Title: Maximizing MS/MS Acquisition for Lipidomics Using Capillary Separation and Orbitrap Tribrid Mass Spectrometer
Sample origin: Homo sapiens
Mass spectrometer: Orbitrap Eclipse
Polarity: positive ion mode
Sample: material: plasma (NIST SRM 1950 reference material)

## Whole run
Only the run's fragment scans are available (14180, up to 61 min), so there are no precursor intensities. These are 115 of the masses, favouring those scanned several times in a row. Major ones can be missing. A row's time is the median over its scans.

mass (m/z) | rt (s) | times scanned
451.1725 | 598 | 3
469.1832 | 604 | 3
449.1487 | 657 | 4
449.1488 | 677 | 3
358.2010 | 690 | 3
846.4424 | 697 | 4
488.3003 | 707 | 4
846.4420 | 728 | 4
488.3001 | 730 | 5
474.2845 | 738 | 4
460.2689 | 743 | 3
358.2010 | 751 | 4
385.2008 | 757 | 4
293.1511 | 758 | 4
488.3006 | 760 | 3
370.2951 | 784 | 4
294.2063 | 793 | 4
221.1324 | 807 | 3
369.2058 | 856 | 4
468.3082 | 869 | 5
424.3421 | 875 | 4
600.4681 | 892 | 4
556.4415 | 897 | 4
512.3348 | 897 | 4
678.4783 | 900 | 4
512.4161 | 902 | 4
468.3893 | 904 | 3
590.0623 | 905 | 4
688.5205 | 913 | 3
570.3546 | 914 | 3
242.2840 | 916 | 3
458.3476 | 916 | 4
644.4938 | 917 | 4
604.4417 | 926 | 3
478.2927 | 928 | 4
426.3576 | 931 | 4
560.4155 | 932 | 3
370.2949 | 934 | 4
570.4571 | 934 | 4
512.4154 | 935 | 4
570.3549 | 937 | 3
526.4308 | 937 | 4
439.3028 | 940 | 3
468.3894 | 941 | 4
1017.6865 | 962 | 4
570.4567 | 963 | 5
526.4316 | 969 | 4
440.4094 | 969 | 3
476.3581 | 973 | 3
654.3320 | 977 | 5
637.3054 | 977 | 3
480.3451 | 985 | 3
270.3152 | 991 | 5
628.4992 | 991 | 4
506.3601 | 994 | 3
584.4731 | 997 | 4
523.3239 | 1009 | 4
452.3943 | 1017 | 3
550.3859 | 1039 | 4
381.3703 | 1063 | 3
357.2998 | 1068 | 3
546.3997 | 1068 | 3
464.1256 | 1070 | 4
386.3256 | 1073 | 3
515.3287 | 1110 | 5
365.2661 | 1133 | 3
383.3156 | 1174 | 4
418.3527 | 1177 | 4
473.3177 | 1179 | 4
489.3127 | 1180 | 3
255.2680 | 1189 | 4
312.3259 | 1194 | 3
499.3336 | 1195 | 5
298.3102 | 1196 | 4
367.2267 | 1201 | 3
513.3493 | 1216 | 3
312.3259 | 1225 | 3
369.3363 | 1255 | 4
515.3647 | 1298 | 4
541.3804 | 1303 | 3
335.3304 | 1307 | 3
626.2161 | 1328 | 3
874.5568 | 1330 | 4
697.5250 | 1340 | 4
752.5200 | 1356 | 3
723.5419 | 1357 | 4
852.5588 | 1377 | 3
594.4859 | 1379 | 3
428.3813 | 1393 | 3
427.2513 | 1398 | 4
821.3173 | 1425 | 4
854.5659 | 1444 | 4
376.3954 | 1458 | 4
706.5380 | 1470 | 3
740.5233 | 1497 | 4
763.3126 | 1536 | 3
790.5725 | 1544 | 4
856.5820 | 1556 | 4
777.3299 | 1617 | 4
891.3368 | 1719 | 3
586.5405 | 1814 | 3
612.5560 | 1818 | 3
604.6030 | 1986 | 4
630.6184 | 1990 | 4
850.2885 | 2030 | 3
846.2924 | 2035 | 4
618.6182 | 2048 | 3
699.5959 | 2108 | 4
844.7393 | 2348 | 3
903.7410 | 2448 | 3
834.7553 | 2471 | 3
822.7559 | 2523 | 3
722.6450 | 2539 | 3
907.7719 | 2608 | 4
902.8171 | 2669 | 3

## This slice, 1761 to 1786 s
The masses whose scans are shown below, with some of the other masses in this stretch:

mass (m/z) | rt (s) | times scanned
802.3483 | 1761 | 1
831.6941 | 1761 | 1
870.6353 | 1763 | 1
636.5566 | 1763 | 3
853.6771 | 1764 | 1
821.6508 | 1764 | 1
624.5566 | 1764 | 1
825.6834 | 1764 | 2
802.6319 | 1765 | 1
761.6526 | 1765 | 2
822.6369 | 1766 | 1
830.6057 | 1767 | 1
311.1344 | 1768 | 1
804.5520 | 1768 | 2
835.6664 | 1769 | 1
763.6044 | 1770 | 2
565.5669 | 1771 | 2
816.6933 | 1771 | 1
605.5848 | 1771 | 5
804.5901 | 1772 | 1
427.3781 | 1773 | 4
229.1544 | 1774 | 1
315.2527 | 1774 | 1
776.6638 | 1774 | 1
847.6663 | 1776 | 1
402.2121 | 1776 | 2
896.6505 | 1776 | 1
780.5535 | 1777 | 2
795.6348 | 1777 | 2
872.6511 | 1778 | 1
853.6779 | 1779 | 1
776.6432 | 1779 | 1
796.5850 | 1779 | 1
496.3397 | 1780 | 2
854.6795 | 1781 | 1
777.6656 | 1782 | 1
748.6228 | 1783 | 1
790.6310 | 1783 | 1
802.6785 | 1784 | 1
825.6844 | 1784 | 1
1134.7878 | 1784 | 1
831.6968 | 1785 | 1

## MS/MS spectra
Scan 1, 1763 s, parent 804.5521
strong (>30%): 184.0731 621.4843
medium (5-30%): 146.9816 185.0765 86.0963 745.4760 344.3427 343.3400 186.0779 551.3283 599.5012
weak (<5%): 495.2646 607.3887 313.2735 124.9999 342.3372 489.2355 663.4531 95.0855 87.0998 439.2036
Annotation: Lipid PC 38:7 (C46H78NO8P, [M+H]+); chains and positions are not fixed.
Peaks: 745.4760: C43H70O8P+; 599.5012: C39H67O4+; 184.0731: C5H15NO4P+; 86.0963: C5H12N+

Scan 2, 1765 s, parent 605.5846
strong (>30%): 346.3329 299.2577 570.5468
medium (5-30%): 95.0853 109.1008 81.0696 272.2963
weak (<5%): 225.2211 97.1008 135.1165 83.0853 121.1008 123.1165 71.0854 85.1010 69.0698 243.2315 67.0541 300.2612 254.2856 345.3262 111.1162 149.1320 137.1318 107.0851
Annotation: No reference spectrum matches. Formula: undetermined. Precursor loses H2O + NH3 to 570.5468. Fragments with one fitting formula: 109.1008 C8H13+, 95.0853 C7H11+, 81.0696 C6H9+.

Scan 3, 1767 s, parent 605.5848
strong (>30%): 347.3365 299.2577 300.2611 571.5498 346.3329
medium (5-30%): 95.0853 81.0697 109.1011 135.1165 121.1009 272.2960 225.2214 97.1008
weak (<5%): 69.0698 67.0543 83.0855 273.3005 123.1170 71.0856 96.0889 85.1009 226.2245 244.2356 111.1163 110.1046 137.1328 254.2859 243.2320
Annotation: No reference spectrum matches. Formula: undetermined. Fragments with one fitting formula: 135.1165 C10H15+, 121.1009 C9H13+, 109.1011 C8H13+, 97.1008 C7H13+, 95.0853 C7H11+, 81.0697 C6H9+.

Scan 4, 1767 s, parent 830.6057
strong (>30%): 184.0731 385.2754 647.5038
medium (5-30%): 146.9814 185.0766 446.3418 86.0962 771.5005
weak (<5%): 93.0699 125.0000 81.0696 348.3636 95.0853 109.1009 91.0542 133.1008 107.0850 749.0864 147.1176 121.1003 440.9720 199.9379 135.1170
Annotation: Composition C49H85NO7P+; not identified further.
Peaks: 446.3418: C31H44NO+; 385.2754: C28H35N+•; 184.0731: C5H15NO4P+; 93.0699: C7H9+; 86.0962: C5H12N+

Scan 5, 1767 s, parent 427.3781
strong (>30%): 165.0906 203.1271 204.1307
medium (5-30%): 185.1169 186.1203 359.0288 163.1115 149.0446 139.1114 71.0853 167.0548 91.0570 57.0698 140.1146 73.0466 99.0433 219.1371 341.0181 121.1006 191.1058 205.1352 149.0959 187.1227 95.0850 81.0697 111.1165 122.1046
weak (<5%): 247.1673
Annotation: Ion C26H51O4+, likely [M+H]+ of C26H50O4; structure open.
Peaks: 203.1271: C10H19O4+; 185.1169: C10H17O3+; 165.0906: C10H13O2+; 163.1115: C11H15O+; 149.0959: C10H13O+; 139.1114: C9H15O+; 121.1006: C9H13+; 111.1165: C8H15+; 99.0433: C5H7O2+; 95.0850: C7H11+; 81.0697: C6H9+; 71.0853: C5H11+; 57.0698: C4H9+
Chance of each structure for C26H50O4 [M+H]+: Dioctyl sebacate, CCCCCCCCOC(=O)CCCCCCCCC(=O)OCCCCCCCC (0.25); bis (2ethylhexyl) sebacate, CCCCC(CC)COC(=O)CCCCCCCCC(=O)OCC(CC)CCCC (0.22); bis(6-methylheptyl) decanedioate, CC(C)CCCCCOC(=O)CCCCCCCCC(=O)OCCCCCC(C)C (0.04); none of these (0.49)

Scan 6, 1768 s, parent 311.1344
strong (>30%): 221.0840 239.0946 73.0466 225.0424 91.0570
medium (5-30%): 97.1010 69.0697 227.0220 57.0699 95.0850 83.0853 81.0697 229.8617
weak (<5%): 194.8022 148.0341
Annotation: Reads as siloxane background ion.

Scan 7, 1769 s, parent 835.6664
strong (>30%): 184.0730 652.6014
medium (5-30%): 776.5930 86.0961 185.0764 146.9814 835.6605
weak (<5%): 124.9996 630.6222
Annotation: Composition C47H93N2NaO6P+; not identified further.
Peaks: 835.6605: precursor; 776.5930: C44H84NNaO6P+; 652.6014: C44H78NO2+; 146.9814: C2H5NaO4P+; 86.0961: C5H12N+

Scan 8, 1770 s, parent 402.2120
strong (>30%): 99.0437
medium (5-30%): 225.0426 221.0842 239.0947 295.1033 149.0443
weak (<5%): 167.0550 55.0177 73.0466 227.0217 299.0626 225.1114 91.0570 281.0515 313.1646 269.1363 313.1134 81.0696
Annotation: Reads as siloxane background ion.

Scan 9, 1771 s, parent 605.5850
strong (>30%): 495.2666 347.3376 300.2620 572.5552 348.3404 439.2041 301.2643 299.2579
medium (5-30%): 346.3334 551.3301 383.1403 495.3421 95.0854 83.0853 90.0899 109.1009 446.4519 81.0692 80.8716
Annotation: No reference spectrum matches. Formula: undetermined. Fragments with one fitting formula: 109.1009 C8H13+, 95.0854 C7H11+, 83.0853 C6H11+, 81.0692 C6H9+.

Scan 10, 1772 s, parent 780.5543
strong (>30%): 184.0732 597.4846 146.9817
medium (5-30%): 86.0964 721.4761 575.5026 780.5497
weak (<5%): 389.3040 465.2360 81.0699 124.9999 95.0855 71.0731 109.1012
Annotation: Likely the lipid PC 36:5 (C44H78NO8P, [M+H]+).
Peaks: 780.5497: precursor; 721.4761: C41H70O8P+; 575.5026: C37H67O4+; 184.0732: C5H15NO4P+; 86.0964: C5H12N+

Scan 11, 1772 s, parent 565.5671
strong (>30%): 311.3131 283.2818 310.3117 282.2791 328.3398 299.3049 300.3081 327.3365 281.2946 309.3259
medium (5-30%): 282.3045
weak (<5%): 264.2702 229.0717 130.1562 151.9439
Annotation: Composition C36H73N2O2+; not identified further.

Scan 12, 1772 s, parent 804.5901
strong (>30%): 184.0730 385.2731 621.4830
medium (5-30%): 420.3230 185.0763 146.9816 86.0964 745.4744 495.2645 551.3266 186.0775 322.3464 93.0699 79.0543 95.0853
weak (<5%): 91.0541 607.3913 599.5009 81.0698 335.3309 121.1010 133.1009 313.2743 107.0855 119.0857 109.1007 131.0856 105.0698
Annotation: Composition C47H83NO7P+; not identified further.
Peaks: 621.4830: C34H70O7P+; 599.5009: C39H67O4+; 420.3230: C22H47NO4P+; 385.2731: C25H37O3+; 335.3309: C23H43O+; 322.3464: C22H44N+; 184.0730: C5H15NO4P+; 95.0853: C7H11+; 93.0699: C7H9+; 91.0541: C7H7+; 86.0964: C5H12N+; 81.0698: C6H9+; 79.0543: C6H7+

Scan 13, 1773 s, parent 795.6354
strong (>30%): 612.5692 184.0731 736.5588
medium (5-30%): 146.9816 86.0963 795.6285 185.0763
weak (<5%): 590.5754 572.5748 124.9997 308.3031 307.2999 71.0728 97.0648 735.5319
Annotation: Ion C44H89N2NaO6P+, likely [M+Na]+ of C44H89N2O6P; structure open.
Peaks: 795.6285: precursor; 736.5588: C41H80NNaO6P+; 146.9816: C2H5NaO4P+; 86.0963: C5H12N+

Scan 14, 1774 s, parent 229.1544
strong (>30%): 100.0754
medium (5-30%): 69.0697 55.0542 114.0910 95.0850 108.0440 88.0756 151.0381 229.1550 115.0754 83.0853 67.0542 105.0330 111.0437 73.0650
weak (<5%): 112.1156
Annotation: Best ion formula, uncertain: C11H21N2O3+.
Peaks: 229.1550: precursor; 115.0754: C6H11O2+; 114.0910: C6H12NO+; 111.0437: C6H7O2+; 108.0440: C6H6NO+; 105.0330: C7H5O+; 100.0754: C5H10NO+; 95.0850: C7H11+; 88.0756: C4H10NO+; 83.0853: C6H11+; 73.0650: C4H9O+; 69.0697: C5H9+; 67.0542: C5H7+; 55.0542: C4H7+

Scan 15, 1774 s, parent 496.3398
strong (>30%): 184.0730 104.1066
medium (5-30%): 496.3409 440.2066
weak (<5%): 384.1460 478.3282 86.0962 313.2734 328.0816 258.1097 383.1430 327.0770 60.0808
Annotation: Level 3: LPC 16:0 | C24H50NO7P | [M+H]+. Branching and the place of the chain on the backbone are not determined.
Peaks: 496.3409: precursor; 184.0730: C5H15NO4P+; 104.1066: C5H14NO+

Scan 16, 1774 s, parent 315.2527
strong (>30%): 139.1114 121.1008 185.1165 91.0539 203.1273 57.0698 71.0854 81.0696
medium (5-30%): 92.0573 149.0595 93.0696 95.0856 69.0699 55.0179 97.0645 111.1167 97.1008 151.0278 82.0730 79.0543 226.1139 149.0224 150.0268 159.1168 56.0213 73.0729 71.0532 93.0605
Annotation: Tentative: Dibutyl sebacate (C18H34O4, [M+H]+), CCCCOC(=O)CCCCCCCCC(=O)OCCCC, or a close isomer.
Peaks: 203.1273: C10H19O4+; 185.1165: C10H17O3+; 139.1114: C9H15O+; 121.1008: C9H13+; 111.1167: C8H15+; 97.1008: C7H13+; 97.0645: C6H9O+; 95.0856: C7H11+; 93.0696: C7H9+; 91.0539: C7H7+; 81.0696: C6H9+; 79.0543: C6H7+; 69.0699: C5H9+; 57.0698: C4H9+; 55.0179: C3H3O+

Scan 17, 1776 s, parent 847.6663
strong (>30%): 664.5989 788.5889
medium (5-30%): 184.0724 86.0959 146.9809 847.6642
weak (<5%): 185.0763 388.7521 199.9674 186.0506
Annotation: Ion C48H93N2NaO6P+, likely [M+Na]+ of C48H93N2O6P; structure open.
Peaks: 847.6642: precursor; 788.5889: C45H84NNaO6P+; 146.9809: C2H5NaO4P+; 86.0959: C5H12N+

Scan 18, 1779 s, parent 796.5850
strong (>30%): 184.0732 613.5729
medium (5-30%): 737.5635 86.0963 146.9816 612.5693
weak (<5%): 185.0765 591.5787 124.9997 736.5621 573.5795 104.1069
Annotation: Ion C45H83NO8P+, likely [M+H]+ of C45H82NO8P; structure open.
Peaks: 613.5729: C38H77O5+; 612.5693: C41H74NO2+; 184.0732: C5H15NO4P+; 86.0963: C5H12N+

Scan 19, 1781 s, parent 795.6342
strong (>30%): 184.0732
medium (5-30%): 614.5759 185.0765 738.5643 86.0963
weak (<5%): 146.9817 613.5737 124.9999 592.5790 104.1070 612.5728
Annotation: Best ion formula, uncertain: C44H89N2NaO6P+. A better scan would help confirm this.
Peaks: 146.9817: C2H5NaO4P+; 86.0963: C5H12N+

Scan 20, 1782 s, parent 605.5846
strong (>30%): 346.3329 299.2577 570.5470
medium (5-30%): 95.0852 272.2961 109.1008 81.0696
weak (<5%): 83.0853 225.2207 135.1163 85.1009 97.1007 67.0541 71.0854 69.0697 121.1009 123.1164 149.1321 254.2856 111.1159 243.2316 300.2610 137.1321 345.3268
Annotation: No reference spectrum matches. Formula: undetermined. Precursor loses H2O + NH3 to 570.5470. Fragments with one fitting formula: 109.1008 C8H13+, 95.0852 C7H11+, 81.0696 C6H9+.

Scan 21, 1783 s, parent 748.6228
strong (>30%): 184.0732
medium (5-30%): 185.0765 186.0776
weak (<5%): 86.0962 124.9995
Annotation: Level 3: PC O-34:0 | C42H86NO7P | [M+H]+. Sum composition; the individual chains are not resolved.
Peaks: 184.0732: C5H15NO4P+

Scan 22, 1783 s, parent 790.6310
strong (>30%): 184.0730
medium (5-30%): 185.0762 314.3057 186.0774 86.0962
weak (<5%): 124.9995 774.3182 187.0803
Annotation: Fragments are those of a phosphatidylcholine. Mass fits PC 36:0, C44H88NO8P, as [M+H]+. Only the total of carbons and double bonds is known.
Peaks: 184.0730: C5H15NO4P+; 86.0962: C5H12N+

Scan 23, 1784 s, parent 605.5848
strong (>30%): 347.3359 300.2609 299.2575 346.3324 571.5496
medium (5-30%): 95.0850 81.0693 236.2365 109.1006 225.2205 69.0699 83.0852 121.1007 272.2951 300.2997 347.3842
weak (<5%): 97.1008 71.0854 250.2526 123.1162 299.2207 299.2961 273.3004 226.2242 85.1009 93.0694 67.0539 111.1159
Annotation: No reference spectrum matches. Formula: undetermined. Fragments with one fitting formula: 121.1007 C9H13+, 109.1006 C8H13+, 95.0850 C7H11+, 83.0852 C6H11+, 81.0693 C6H9+, 69.0699 C5H9+.

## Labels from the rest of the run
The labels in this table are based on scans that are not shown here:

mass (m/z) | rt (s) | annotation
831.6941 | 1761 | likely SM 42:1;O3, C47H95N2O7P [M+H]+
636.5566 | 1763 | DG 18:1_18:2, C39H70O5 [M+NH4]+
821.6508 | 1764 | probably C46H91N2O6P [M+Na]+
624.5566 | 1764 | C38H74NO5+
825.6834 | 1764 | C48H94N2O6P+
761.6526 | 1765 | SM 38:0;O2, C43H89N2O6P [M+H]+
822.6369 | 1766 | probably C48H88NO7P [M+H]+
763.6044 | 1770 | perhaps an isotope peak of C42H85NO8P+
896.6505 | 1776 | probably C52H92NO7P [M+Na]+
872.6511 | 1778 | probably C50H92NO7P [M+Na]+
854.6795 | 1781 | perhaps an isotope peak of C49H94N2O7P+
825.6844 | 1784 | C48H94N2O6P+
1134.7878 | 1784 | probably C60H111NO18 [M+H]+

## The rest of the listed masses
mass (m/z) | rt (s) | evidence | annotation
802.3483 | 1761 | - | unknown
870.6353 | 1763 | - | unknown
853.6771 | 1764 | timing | probably [M+Na]+ of the molecule that gives 831.6941 (likely SM 42:1;O3)
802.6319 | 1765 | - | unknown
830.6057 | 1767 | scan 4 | C49H85NO7P+
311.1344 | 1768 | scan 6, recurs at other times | probably a siloxane background ion (perhaps background, or a peak's tail)
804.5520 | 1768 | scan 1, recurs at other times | PC 38:7, C46H78NO8P [M+H]+ (perhaps background, or a peak's tail)
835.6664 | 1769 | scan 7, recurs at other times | C47H93N2NaO6P+ (perhaps background, or a peak's tail)
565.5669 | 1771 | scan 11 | probably C36H73N2O2+
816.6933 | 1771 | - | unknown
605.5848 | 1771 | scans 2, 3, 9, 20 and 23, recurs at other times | unknown (perhaps background, or a peak's tail)
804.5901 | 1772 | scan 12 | C47H83NO7P+
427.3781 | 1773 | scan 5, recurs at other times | probably C26H50O4 [M+H]+ (perhaps background, or a peak's tail)
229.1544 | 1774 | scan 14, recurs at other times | tentatively C11H21N2O3+ (perhaps background, or a peak's tail)
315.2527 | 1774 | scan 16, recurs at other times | tentatively Dibutyl sebacate or an isomer, C18H34O4 [M+H]+, usually a lab contaminant (perhaps background, or a peak's tail)
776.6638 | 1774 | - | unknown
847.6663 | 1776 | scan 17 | probably C48H93N2O6P [M+Na]+
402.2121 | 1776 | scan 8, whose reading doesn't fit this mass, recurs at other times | unknown (perhaps background, or a peak's tail)
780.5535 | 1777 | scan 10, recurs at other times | likely PC 36:5, C44H78NO8P [M+H]+ (perhaps background, or a peak's tail)
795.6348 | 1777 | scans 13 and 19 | probably C44H89N2O6P [M+Na]+
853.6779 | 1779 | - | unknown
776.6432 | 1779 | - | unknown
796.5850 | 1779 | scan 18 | probably C45H82NO8P [M+H]+
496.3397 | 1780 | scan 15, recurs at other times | LPC 16:0, C24H50NO7P [M+H]+ (perhaps background, or a peak's tail)
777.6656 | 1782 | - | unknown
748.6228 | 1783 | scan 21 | PC O-34:0, C42H86NO7P [M+H]+
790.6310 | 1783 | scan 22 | PC 36:0, C44H88NO8P [M+H]+
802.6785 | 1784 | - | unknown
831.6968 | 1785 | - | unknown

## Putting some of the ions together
- At 1761 s, 2 masses probably come from one molecule, likely SM 42:1;O3 (C47H95N2O7P): 831.6941 [M+H]+ and 853.6771 [M+Na]+.